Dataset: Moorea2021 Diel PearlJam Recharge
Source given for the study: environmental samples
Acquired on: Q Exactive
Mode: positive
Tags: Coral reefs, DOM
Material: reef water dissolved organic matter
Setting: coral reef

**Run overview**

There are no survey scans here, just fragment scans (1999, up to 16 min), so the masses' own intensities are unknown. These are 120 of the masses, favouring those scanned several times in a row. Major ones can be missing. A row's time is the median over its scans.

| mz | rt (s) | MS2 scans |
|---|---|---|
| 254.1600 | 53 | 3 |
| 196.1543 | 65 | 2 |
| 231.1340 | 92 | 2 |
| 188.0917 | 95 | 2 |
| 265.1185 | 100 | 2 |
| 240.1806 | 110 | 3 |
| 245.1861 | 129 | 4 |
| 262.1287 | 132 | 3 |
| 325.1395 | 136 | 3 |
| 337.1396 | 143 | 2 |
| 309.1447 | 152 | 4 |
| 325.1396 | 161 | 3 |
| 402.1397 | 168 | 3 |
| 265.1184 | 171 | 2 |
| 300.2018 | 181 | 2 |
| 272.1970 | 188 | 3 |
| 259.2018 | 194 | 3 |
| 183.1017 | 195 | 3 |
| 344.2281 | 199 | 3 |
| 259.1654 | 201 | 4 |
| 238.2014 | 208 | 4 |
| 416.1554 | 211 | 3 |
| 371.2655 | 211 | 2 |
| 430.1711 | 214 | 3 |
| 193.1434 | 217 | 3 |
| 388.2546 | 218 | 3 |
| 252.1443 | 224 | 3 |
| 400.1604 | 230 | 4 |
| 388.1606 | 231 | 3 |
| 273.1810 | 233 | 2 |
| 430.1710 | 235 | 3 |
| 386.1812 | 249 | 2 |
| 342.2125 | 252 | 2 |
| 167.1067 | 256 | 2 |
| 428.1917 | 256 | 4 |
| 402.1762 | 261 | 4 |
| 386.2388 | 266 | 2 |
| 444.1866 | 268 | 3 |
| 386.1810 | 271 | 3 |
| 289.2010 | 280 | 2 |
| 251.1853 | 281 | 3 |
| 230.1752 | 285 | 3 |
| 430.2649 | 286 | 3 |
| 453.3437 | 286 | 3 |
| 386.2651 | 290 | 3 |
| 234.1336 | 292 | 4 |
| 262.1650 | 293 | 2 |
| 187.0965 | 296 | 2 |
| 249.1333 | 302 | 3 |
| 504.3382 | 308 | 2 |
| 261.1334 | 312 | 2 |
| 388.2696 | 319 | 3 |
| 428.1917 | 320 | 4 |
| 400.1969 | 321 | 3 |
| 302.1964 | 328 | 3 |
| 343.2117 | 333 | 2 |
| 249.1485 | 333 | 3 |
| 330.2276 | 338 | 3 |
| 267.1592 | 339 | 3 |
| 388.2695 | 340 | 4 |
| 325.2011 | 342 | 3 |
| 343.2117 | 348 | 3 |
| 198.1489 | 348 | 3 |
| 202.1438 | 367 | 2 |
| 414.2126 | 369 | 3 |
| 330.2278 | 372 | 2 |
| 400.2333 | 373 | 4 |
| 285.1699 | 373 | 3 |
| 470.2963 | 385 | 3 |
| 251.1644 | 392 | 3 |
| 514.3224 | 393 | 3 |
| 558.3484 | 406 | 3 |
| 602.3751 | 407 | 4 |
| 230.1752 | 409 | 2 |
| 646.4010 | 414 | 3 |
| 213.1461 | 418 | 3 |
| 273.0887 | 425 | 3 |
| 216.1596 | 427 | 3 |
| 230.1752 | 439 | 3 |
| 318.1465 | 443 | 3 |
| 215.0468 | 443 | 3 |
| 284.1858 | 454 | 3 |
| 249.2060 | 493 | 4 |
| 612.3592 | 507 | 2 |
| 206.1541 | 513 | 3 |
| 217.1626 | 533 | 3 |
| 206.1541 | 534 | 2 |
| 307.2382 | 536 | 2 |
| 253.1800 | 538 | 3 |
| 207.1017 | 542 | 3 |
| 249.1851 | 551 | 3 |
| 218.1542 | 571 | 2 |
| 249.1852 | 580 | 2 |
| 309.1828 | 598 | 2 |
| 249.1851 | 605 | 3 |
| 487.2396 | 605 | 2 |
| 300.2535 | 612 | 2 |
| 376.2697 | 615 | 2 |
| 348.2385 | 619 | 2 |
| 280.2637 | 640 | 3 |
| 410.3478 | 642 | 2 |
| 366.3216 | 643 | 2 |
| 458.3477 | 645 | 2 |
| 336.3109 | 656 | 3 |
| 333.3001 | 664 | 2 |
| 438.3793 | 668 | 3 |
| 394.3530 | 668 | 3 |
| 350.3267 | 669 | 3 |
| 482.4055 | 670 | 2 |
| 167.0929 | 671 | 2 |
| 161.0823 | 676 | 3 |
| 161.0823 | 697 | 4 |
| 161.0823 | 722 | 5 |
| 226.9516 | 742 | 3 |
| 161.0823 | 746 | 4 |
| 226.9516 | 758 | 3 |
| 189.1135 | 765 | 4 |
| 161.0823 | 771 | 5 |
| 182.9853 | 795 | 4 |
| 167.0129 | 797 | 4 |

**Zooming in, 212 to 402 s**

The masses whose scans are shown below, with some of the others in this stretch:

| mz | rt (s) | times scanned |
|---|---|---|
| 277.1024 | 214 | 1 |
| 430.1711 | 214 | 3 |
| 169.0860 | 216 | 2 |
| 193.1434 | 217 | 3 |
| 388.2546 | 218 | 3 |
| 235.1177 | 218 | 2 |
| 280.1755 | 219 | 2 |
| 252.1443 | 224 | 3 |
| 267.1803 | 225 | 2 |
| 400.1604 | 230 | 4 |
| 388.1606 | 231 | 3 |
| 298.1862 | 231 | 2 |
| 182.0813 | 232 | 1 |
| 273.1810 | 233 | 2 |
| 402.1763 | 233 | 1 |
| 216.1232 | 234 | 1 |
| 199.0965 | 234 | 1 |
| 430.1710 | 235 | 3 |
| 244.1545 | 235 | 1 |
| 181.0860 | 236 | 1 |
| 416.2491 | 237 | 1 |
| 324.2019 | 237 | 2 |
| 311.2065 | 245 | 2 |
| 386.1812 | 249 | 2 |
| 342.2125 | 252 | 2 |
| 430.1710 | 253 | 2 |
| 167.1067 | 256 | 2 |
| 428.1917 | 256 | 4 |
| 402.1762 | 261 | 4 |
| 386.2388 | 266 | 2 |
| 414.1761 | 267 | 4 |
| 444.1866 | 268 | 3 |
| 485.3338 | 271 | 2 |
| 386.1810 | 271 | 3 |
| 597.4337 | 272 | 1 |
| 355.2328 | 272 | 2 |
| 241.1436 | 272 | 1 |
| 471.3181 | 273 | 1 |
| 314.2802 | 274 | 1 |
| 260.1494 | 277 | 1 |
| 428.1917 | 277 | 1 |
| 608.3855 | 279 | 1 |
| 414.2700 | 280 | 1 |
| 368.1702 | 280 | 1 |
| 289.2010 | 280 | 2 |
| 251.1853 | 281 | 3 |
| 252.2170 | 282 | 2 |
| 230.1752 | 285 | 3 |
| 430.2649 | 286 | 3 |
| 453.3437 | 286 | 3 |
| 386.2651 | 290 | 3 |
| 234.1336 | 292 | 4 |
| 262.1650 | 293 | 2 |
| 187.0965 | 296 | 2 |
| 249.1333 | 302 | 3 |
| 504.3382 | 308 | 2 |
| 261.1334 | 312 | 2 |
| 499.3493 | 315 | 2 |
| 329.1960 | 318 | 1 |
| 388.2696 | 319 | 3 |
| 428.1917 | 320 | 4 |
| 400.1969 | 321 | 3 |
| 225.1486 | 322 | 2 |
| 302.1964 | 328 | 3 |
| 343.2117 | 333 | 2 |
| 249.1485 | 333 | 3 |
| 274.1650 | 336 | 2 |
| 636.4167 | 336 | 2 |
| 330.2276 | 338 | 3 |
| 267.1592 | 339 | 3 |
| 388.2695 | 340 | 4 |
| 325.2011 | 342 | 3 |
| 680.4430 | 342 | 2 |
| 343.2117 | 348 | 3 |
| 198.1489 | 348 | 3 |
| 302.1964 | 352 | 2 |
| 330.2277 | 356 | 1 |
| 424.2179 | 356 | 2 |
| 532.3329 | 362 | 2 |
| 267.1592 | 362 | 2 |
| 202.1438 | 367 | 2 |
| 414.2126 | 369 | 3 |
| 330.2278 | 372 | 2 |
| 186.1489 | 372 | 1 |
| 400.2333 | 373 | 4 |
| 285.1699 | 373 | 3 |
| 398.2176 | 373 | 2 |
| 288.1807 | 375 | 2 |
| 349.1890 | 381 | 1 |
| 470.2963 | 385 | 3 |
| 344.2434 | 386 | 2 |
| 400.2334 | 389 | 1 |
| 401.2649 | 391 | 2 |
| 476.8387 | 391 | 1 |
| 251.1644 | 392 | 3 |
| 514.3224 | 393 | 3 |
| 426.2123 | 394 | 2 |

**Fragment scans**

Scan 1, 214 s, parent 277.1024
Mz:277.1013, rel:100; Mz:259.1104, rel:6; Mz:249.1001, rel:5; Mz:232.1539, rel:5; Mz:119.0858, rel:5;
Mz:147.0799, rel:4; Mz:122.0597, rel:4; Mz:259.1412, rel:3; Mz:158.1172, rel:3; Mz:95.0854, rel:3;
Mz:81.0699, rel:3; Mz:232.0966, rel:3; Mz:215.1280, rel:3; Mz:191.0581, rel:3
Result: Fragments with one fitting formula: 119.0858 C9H11+, 95.0854 C7H11+, 81.0699 C6H9+.

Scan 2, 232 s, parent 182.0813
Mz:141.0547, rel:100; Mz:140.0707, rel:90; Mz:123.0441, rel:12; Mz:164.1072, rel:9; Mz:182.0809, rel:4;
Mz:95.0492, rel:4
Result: The ion is C9H12NO3+. Estimated probability 1.00.

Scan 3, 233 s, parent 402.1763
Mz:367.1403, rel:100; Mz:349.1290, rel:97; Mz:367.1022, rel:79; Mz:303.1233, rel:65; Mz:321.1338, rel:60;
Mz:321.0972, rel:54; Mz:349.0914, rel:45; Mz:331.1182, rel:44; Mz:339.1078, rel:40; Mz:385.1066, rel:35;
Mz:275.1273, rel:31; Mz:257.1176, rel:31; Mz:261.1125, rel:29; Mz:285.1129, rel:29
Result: Likely formula C18H24O9 ([M+NH4]+, ion C18H28NO9+). Estimated probability 0.98.

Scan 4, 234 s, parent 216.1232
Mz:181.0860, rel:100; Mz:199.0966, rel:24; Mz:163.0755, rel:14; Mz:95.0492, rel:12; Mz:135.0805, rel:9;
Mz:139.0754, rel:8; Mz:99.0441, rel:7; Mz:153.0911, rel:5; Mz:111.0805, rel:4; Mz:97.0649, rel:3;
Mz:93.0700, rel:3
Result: The ion is C10H18NO4+. Estimated probability 1.00.

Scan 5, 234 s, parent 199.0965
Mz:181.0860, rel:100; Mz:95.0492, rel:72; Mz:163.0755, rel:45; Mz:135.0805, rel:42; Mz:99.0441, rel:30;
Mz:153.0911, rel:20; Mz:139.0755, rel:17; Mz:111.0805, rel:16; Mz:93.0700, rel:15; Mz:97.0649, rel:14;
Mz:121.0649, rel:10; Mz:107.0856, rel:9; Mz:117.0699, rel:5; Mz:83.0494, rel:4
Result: The ion is C10H15O4+. Estimated probability 1.00.

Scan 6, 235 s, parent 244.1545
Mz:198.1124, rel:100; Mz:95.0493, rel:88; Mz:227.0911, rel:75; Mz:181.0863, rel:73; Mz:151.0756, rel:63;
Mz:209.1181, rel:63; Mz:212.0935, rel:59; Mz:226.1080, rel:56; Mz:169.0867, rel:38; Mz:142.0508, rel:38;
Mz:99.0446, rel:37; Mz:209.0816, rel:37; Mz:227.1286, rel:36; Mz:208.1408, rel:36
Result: The ion is C12H22NO4+. Estimated probability 1.00.

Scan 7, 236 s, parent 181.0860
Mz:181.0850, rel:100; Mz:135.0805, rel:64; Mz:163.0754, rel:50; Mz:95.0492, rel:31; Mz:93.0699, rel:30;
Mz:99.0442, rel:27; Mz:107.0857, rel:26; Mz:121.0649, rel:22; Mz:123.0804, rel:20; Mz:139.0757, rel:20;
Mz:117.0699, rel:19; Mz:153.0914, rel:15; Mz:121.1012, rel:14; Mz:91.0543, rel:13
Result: The ion is C10H13O3+. May be an in-source fragment. Estimated probability 1.00.

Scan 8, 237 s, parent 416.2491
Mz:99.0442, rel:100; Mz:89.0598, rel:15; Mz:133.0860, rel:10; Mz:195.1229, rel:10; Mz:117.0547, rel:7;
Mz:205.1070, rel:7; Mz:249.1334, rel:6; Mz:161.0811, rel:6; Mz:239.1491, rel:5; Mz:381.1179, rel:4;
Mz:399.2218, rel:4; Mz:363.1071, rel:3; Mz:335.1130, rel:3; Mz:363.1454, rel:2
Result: Likely formula C17H34O10 ([M+NH4]+, ion C17H38NO10+). Estimated probability 0.97.

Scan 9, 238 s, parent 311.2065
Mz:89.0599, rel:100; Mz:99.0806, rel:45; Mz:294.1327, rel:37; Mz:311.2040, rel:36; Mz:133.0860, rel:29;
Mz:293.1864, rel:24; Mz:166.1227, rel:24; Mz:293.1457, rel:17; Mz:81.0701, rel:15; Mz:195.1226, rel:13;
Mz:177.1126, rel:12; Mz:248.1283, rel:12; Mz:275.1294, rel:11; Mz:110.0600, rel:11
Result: Likely formula C14H30O7 ([M+H]+, ion C14H31O7+). Estimated probability 0.94.
Candidates for C14H30O7 [M+H]+, with the chance of each:
  CCC(CO)(CO)COCCOCCOCCOCCO: 23%
  other: 77%

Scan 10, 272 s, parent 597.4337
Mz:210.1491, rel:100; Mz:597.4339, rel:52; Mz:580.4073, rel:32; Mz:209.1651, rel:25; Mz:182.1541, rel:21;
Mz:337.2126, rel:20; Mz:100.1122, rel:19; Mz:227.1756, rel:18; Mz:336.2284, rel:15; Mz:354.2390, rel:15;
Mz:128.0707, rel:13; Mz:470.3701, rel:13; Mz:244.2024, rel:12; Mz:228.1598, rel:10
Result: Likely formula C30H56N6O6 ([M+H]+, ion C30H57N6O6+). Estimated probability 0.95.
Candidates for C30H56N6O6 [M+H]+, with the chance of each:
  NC(=O)CCCCC(=O)NCCCCCCNC(=O)CCCCC(=O)NCCCCCCNC(=O)CCCCC(N)=O (in silico): 14%
  other: 86%

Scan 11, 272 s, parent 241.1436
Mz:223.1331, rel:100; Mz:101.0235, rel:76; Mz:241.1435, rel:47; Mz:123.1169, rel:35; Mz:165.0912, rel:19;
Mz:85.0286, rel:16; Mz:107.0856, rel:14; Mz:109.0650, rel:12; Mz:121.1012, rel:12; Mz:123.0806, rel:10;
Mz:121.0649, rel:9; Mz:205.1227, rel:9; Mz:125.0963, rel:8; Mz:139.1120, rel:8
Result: Likely formula C13H20O4 ([M+H]+, ion C13H21O4+). Estimated probability 0.95.

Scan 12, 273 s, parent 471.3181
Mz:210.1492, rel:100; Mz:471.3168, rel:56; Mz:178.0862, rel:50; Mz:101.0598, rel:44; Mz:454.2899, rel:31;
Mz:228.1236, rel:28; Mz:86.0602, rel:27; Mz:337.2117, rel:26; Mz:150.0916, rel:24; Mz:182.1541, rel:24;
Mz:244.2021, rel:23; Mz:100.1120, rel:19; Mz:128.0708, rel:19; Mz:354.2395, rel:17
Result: Likely formula C23H42N4O6 ([M+H]+, ion C23H43N4O6+). Estimated probability 0.93.

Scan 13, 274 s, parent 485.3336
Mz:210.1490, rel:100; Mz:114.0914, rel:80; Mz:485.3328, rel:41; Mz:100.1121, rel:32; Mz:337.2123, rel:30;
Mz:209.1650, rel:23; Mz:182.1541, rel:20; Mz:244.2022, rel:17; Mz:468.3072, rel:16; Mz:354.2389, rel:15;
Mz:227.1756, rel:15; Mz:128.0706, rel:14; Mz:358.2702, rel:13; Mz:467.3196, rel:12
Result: Likely formula C24H44N4O6 ([M+H]+, ion C24H45N4O6+). Estimated probability 0.90.

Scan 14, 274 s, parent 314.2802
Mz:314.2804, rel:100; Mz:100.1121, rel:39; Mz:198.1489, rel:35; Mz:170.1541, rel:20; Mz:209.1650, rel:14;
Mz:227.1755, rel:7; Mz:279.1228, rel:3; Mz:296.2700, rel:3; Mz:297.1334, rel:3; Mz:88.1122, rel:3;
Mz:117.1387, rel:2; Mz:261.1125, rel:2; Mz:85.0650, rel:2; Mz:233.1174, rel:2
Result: Likely formula C17H35N3O2 ([M+H]+, ion C17H36N3O2+). Estimated probability 0.97.
Candidates for C17H35N3O2 [M+H]+, with the chance of each:
  CCCCCNC(=O)CCCCC(=O)NCCCCCCN (in silico): 20%
  other: 80%

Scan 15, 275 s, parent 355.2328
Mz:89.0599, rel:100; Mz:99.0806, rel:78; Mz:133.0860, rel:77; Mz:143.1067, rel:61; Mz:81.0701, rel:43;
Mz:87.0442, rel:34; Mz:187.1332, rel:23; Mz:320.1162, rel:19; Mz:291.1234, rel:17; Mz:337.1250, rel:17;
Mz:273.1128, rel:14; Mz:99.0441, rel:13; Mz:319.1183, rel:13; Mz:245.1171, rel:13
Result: Likely formula C16H34O8 ([M+H]+, ion C16H35O8+). Estimated probability 0.96.

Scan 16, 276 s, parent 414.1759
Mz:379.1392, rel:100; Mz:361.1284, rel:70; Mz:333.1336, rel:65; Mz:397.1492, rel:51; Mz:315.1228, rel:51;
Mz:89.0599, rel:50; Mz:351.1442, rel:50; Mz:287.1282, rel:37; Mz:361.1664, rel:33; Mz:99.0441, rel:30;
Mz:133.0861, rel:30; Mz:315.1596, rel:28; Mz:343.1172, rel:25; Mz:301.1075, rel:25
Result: Likely formula C19H24O9 ([M+NH4]+, ion C19H28NO9+). Estimated probability 0.95.

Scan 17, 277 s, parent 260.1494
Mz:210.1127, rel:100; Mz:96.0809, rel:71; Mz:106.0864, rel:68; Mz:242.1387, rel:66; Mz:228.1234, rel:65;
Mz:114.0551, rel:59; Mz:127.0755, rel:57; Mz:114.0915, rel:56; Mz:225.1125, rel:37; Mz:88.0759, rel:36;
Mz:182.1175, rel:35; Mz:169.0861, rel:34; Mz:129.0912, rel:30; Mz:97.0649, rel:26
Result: Likely formula C12H21NO5 ([M+H]+, ion C12H22NO5+). Estimated probability 0.98.

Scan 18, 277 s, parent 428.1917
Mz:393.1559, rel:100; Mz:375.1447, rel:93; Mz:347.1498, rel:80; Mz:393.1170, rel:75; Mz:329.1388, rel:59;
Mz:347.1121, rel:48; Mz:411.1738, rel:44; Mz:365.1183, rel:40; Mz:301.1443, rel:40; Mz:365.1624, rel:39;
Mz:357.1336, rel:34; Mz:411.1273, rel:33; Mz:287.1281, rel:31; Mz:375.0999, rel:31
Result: Likely formula C20H26O9 ([M+NH4]+, ion C20H30NO9+). Estimated probability 0.97.

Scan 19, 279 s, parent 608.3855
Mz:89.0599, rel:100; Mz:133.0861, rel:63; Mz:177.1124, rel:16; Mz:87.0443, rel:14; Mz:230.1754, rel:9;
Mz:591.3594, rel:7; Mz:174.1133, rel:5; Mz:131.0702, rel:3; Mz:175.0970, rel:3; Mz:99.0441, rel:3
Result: [M+NH4]+ of C26H54O14. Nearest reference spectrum HO-PEG13-OH, OCCOCCOCCOCCOCCOCCOCCOCCOCCOCCOCCOCCOCCO; the fit is partial, so an isomer is as likely.

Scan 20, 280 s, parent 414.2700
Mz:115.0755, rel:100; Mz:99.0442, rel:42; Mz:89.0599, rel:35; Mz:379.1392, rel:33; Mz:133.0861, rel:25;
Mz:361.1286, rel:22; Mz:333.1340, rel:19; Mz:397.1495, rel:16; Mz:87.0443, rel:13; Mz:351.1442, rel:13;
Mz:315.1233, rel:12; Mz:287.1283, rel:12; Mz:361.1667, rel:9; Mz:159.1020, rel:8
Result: Likely formula C18H36O9 ([M+NH4]+, ion C18H40NO9+). Estimated probability 0.97.
Candidates for C18H36O9 [M+NH4]+, with the chance of each:
  C=COCCOCCOCCOCCOCCOCCOCCOCCO: 27%
  other: 73%

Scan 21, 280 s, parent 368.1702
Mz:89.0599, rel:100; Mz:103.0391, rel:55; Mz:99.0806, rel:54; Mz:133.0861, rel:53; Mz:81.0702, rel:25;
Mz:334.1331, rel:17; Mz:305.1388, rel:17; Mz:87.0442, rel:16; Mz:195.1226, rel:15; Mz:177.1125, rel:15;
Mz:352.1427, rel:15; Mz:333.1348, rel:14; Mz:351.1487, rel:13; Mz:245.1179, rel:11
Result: Likely formula C18H22O7 ([M+NH4]+, ion C18H26NO7+). Estimated probability 0.98.

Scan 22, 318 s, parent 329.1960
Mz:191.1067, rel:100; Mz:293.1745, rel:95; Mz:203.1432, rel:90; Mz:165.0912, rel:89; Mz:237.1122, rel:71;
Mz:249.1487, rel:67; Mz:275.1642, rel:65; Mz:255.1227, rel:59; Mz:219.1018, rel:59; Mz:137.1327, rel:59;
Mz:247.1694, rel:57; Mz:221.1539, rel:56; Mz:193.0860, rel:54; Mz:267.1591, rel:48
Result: Likely formula C17H28O6 ([M+H]+, ion C17H29O6+). Estimated probability 0.97.

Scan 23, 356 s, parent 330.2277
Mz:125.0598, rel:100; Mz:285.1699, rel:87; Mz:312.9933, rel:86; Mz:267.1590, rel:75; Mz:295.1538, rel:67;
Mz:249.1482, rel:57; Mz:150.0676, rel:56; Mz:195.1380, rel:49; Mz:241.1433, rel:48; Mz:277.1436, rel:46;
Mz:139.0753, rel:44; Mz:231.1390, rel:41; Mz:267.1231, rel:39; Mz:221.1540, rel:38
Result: Likely formula C17H28O5 ([M+NH4]+, ion C17H32NO5+). Estimated probability 0.77.

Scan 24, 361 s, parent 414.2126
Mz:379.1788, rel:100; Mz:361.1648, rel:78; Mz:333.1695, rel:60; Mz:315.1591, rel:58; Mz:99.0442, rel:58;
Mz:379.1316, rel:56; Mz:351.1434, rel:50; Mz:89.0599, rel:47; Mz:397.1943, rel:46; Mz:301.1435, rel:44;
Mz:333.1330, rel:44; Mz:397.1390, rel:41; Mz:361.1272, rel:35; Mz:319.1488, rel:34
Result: Likely formula C20H28O8 ([M+NH4]+, ion C20H32NO8+). Estimated probability 0.94.

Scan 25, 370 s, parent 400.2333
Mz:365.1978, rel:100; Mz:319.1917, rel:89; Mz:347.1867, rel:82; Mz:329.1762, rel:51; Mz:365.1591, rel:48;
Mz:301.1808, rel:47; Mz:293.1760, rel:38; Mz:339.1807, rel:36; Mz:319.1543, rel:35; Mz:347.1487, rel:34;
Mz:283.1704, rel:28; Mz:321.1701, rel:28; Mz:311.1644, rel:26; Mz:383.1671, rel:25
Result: Likely formula C20H30O7 ([M+NH4]+, ion C20H34NO7+). Estimated probability 0.91.

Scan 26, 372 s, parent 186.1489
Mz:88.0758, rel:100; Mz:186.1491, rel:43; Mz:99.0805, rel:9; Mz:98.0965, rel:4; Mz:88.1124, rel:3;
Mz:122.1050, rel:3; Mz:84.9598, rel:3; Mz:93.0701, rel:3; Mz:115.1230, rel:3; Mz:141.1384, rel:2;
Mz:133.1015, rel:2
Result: Likely formula C10H19NO2 ([M+H]+, ion C10H20NO2+). Estimated probability 0.75.
Candidates for C10H19NO2 [M+H]+, with the chance of each:
  1-morpholin-4-ylhexan-1-one, CCCCCC(=O)N1CCOCC1: 25%
  other: 75%

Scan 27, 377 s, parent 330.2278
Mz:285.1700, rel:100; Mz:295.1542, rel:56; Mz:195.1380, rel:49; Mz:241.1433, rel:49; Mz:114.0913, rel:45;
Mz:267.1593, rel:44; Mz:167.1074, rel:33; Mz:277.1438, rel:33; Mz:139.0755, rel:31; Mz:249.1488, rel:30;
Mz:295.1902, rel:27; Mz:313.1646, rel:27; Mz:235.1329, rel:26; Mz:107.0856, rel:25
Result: Ion formula probably C17H32NO5+. Estimated probability 0.89.

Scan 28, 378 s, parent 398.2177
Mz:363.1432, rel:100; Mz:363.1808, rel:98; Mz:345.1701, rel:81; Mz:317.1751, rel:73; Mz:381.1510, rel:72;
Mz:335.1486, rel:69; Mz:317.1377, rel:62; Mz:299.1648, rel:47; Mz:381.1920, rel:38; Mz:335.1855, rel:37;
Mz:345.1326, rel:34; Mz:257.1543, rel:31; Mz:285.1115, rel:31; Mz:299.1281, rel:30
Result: Likely formula C20H28O7 ([M+NH4]+, ion C20H32NO7+). Estimated probability 0.97.

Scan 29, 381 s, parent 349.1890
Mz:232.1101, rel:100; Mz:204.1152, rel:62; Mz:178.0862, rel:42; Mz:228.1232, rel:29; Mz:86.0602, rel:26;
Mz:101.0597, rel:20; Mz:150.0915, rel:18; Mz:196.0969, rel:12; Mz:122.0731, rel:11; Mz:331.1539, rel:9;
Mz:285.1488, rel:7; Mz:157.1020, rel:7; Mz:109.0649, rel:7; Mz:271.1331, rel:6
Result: Fragments with one fitting formula: 150.0915 C9H12NO+, 109.0649 C7H9O+, 101.0597 C5H9O2+, 86.0602 C4H8NO+.

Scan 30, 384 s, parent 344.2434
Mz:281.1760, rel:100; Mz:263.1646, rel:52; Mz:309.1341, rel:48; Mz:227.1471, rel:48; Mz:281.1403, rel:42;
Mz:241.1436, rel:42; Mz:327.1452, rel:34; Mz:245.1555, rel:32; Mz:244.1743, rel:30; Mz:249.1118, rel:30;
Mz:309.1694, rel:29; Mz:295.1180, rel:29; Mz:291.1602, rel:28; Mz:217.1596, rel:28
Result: The ion is C18H34NO5+. This scan alone may not settle the call.

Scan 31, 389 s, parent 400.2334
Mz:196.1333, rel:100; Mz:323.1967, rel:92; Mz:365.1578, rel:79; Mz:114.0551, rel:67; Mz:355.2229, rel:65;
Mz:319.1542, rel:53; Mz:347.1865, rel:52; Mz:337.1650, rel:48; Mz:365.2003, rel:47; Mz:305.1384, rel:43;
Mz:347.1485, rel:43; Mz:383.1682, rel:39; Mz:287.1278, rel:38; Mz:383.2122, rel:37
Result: Ion formula probably C20H34NO7+. Estimated probability 0.57.

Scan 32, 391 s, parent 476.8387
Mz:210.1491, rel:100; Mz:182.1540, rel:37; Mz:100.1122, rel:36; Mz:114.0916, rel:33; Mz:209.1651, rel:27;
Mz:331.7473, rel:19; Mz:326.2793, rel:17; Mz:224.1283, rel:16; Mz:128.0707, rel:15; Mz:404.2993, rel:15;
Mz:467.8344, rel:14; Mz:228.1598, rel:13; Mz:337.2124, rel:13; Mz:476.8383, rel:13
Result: Fragments with one fitting formula: 128.0707 C6H10NO2+, 114.0916 C6H12NO+, 100.1122 C6H14N+.

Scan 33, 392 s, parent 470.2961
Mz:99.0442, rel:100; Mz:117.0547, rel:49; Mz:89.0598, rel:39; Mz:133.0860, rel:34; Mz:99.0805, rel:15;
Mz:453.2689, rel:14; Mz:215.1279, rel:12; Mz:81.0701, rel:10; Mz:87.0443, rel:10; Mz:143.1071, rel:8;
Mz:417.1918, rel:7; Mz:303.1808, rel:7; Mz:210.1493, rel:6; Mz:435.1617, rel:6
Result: Likely formula C21H40O10 ([M+NH4]+, ion C21H44NO10+). Estimated probability 0.88.

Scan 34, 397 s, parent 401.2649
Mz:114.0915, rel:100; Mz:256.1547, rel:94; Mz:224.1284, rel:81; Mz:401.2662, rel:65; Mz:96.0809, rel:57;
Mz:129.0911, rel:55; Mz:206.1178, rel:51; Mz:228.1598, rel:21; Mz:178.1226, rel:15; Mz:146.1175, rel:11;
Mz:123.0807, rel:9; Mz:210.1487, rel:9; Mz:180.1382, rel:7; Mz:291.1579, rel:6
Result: Tentatively COC(=O)CCCCCNC(=O)CCCCC(=O)NCCCCCC(=O)OC (C20H36N2O6, [M+H]+). Estimated probability 0.63.
Candidates for C20H36N2O6 [M+H]+, with the chance of each:
  COC(=O)CCCCCNC(=O)CCCCC(=O)NCCCCCC(=O)OC: 63%
  other: 37%

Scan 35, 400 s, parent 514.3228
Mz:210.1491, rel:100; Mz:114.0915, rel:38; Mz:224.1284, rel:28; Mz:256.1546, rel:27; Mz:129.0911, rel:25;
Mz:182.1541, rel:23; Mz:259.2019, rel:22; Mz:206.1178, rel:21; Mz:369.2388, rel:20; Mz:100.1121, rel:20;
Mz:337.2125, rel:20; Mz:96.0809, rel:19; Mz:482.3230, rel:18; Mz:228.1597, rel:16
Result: Ion formula probably C23H48NO11+. This scan alone may not settle the call. Estimated probability 0.87.

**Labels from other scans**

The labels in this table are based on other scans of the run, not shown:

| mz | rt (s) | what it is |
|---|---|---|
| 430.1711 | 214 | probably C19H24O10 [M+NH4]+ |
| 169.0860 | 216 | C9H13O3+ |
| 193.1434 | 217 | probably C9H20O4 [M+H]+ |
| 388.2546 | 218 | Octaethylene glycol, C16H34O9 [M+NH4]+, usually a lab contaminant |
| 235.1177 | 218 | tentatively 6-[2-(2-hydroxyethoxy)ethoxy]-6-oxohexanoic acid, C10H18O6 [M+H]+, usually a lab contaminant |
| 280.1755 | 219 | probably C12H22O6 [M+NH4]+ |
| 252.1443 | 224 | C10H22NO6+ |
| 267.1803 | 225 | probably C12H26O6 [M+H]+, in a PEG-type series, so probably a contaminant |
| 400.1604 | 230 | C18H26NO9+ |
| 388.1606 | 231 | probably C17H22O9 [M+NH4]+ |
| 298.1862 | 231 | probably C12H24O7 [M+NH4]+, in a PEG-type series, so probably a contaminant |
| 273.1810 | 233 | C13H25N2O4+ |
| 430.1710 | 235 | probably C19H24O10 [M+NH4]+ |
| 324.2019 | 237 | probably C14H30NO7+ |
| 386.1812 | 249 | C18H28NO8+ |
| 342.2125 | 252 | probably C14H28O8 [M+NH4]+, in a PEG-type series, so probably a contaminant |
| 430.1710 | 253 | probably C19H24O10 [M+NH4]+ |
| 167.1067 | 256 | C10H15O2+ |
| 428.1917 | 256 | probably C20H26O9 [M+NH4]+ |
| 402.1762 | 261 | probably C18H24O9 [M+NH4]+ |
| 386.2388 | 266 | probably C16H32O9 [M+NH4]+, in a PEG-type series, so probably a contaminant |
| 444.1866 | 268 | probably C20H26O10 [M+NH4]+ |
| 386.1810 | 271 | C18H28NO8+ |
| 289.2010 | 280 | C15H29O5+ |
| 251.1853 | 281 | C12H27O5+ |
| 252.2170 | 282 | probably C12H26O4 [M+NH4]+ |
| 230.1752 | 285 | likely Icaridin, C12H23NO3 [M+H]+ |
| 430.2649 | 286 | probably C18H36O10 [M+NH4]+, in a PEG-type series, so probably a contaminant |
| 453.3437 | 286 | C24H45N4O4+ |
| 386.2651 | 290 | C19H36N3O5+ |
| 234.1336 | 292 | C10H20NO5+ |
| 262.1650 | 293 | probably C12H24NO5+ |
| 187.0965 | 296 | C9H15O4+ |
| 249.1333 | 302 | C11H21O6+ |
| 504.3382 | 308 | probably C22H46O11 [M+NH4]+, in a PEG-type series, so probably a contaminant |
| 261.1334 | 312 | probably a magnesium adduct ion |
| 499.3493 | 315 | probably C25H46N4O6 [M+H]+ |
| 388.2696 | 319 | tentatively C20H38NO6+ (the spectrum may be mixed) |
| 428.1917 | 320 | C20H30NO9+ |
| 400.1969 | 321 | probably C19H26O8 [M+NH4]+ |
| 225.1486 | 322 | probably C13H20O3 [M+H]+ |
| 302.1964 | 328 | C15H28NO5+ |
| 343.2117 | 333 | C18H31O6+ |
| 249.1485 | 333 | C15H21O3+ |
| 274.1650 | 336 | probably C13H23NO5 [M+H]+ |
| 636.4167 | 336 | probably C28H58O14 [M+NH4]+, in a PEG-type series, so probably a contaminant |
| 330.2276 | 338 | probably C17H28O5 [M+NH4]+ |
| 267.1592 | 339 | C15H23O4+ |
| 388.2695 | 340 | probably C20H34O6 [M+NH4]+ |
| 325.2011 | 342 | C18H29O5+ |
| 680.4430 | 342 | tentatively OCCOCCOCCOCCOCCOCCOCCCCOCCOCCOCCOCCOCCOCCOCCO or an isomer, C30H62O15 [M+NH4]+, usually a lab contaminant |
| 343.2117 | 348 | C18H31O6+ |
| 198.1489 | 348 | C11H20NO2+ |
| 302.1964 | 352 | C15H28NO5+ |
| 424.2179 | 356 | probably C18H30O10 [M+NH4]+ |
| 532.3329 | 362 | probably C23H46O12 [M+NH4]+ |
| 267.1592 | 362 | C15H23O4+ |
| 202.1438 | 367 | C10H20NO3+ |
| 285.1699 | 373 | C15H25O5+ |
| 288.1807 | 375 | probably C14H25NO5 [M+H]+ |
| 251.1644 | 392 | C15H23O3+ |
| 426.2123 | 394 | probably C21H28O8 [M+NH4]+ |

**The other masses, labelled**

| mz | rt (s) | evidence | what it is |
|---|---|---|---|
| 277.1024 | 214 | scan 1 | no label |
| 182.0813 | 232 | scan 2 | C9H12NO3+ |
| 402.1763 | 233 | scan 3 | probably C18H24O9 [M+NH4]+ |
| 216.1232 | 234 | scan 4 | C10H18NO4+ |
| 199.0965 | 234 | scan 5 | C10H15O4+ |
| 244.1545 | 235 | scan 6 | C12H22NO4+ |
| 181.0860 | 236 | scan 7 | C10H13O3+ |
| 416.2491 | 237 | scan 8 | probably C17H34O10 [M+NH4]+, in a PEG-type series, so probably a contaminant |
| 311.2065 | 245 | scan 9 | probably C14H30O7 [M+H]+, in a PEG-type series, so probably a contaminant |
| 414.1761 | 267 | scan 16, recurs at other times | probably C19H24O9 [M+NH4]+ (perhaps background, or a peak's tail) |
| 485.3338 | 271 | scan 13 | probably C24H44N4O6 [M+H]+ |
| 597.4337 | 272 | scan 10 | probably C30H56N6O6 [M+H]+ |
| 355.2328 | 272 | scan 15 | probably C16H34O8 [M+H]+, in a PEG-type series, so probably a contaminant |
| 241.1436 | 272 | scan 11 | probably C13H20O4 [M+H]+ |
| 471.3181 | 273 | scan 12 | probably C23H42N4O6 [M+H]+ |
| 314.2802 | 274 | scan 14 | probably C17H35N3O2 [M+H]+ |
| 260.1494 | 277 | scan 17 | probably C12H21NO5 [M+H]+ |
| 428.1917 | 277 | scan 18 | probably C20H26O9 [M+NH4]+ |
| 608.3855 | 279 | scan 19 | tentatively HO-PEG13-OH or an isomer, C26H54O14 [M+NH4]+, usually a lab contaminant |
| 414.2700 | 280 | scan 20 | probably C18H36O9 [M+NH4]+ |
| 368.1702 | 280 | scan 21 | probably C18H22O7 [M+NH4]+ |
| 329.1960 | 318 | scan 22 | probably C17H28O6 [M+H]+ |
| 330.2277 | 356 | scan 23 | probably C17H28O5 [M+NH4]+ |
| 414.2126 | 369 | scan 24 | probably C20H28O8 [M+NH4]+ |
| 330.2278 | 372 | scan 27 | tentatively C17H32NO5+ |
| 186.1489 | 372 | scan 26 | probably C10H19NO2 [M+H]+ |
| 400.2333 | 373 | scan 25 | probably C20H30O7 [M+NH4]+ |
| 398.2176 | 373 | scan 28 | probably C20H28O7 [M+NH4]+ |
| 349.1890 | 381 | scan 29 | no label |
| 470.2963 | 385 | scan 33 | probably C21H40O10 [M+NH4]+, in a PEG-type series, so probably a contaminant |
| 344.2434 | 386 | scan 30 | probably C18H34NO5+ |
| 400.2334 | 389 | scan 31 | tentatively C20H34NO7+ |
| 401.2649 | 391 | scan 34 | tentatively COC(=O)CCCCCNC(=O)CCCCC(=O)NCCCCCC(=O)OC, C20H36N2O6 [M+H]+, usually a lab contaminant |
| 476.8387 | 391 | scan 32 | no label |
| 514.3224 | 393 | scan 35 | tentatively C23H48NO11+, in a PEG-type series, so probably a contaminant |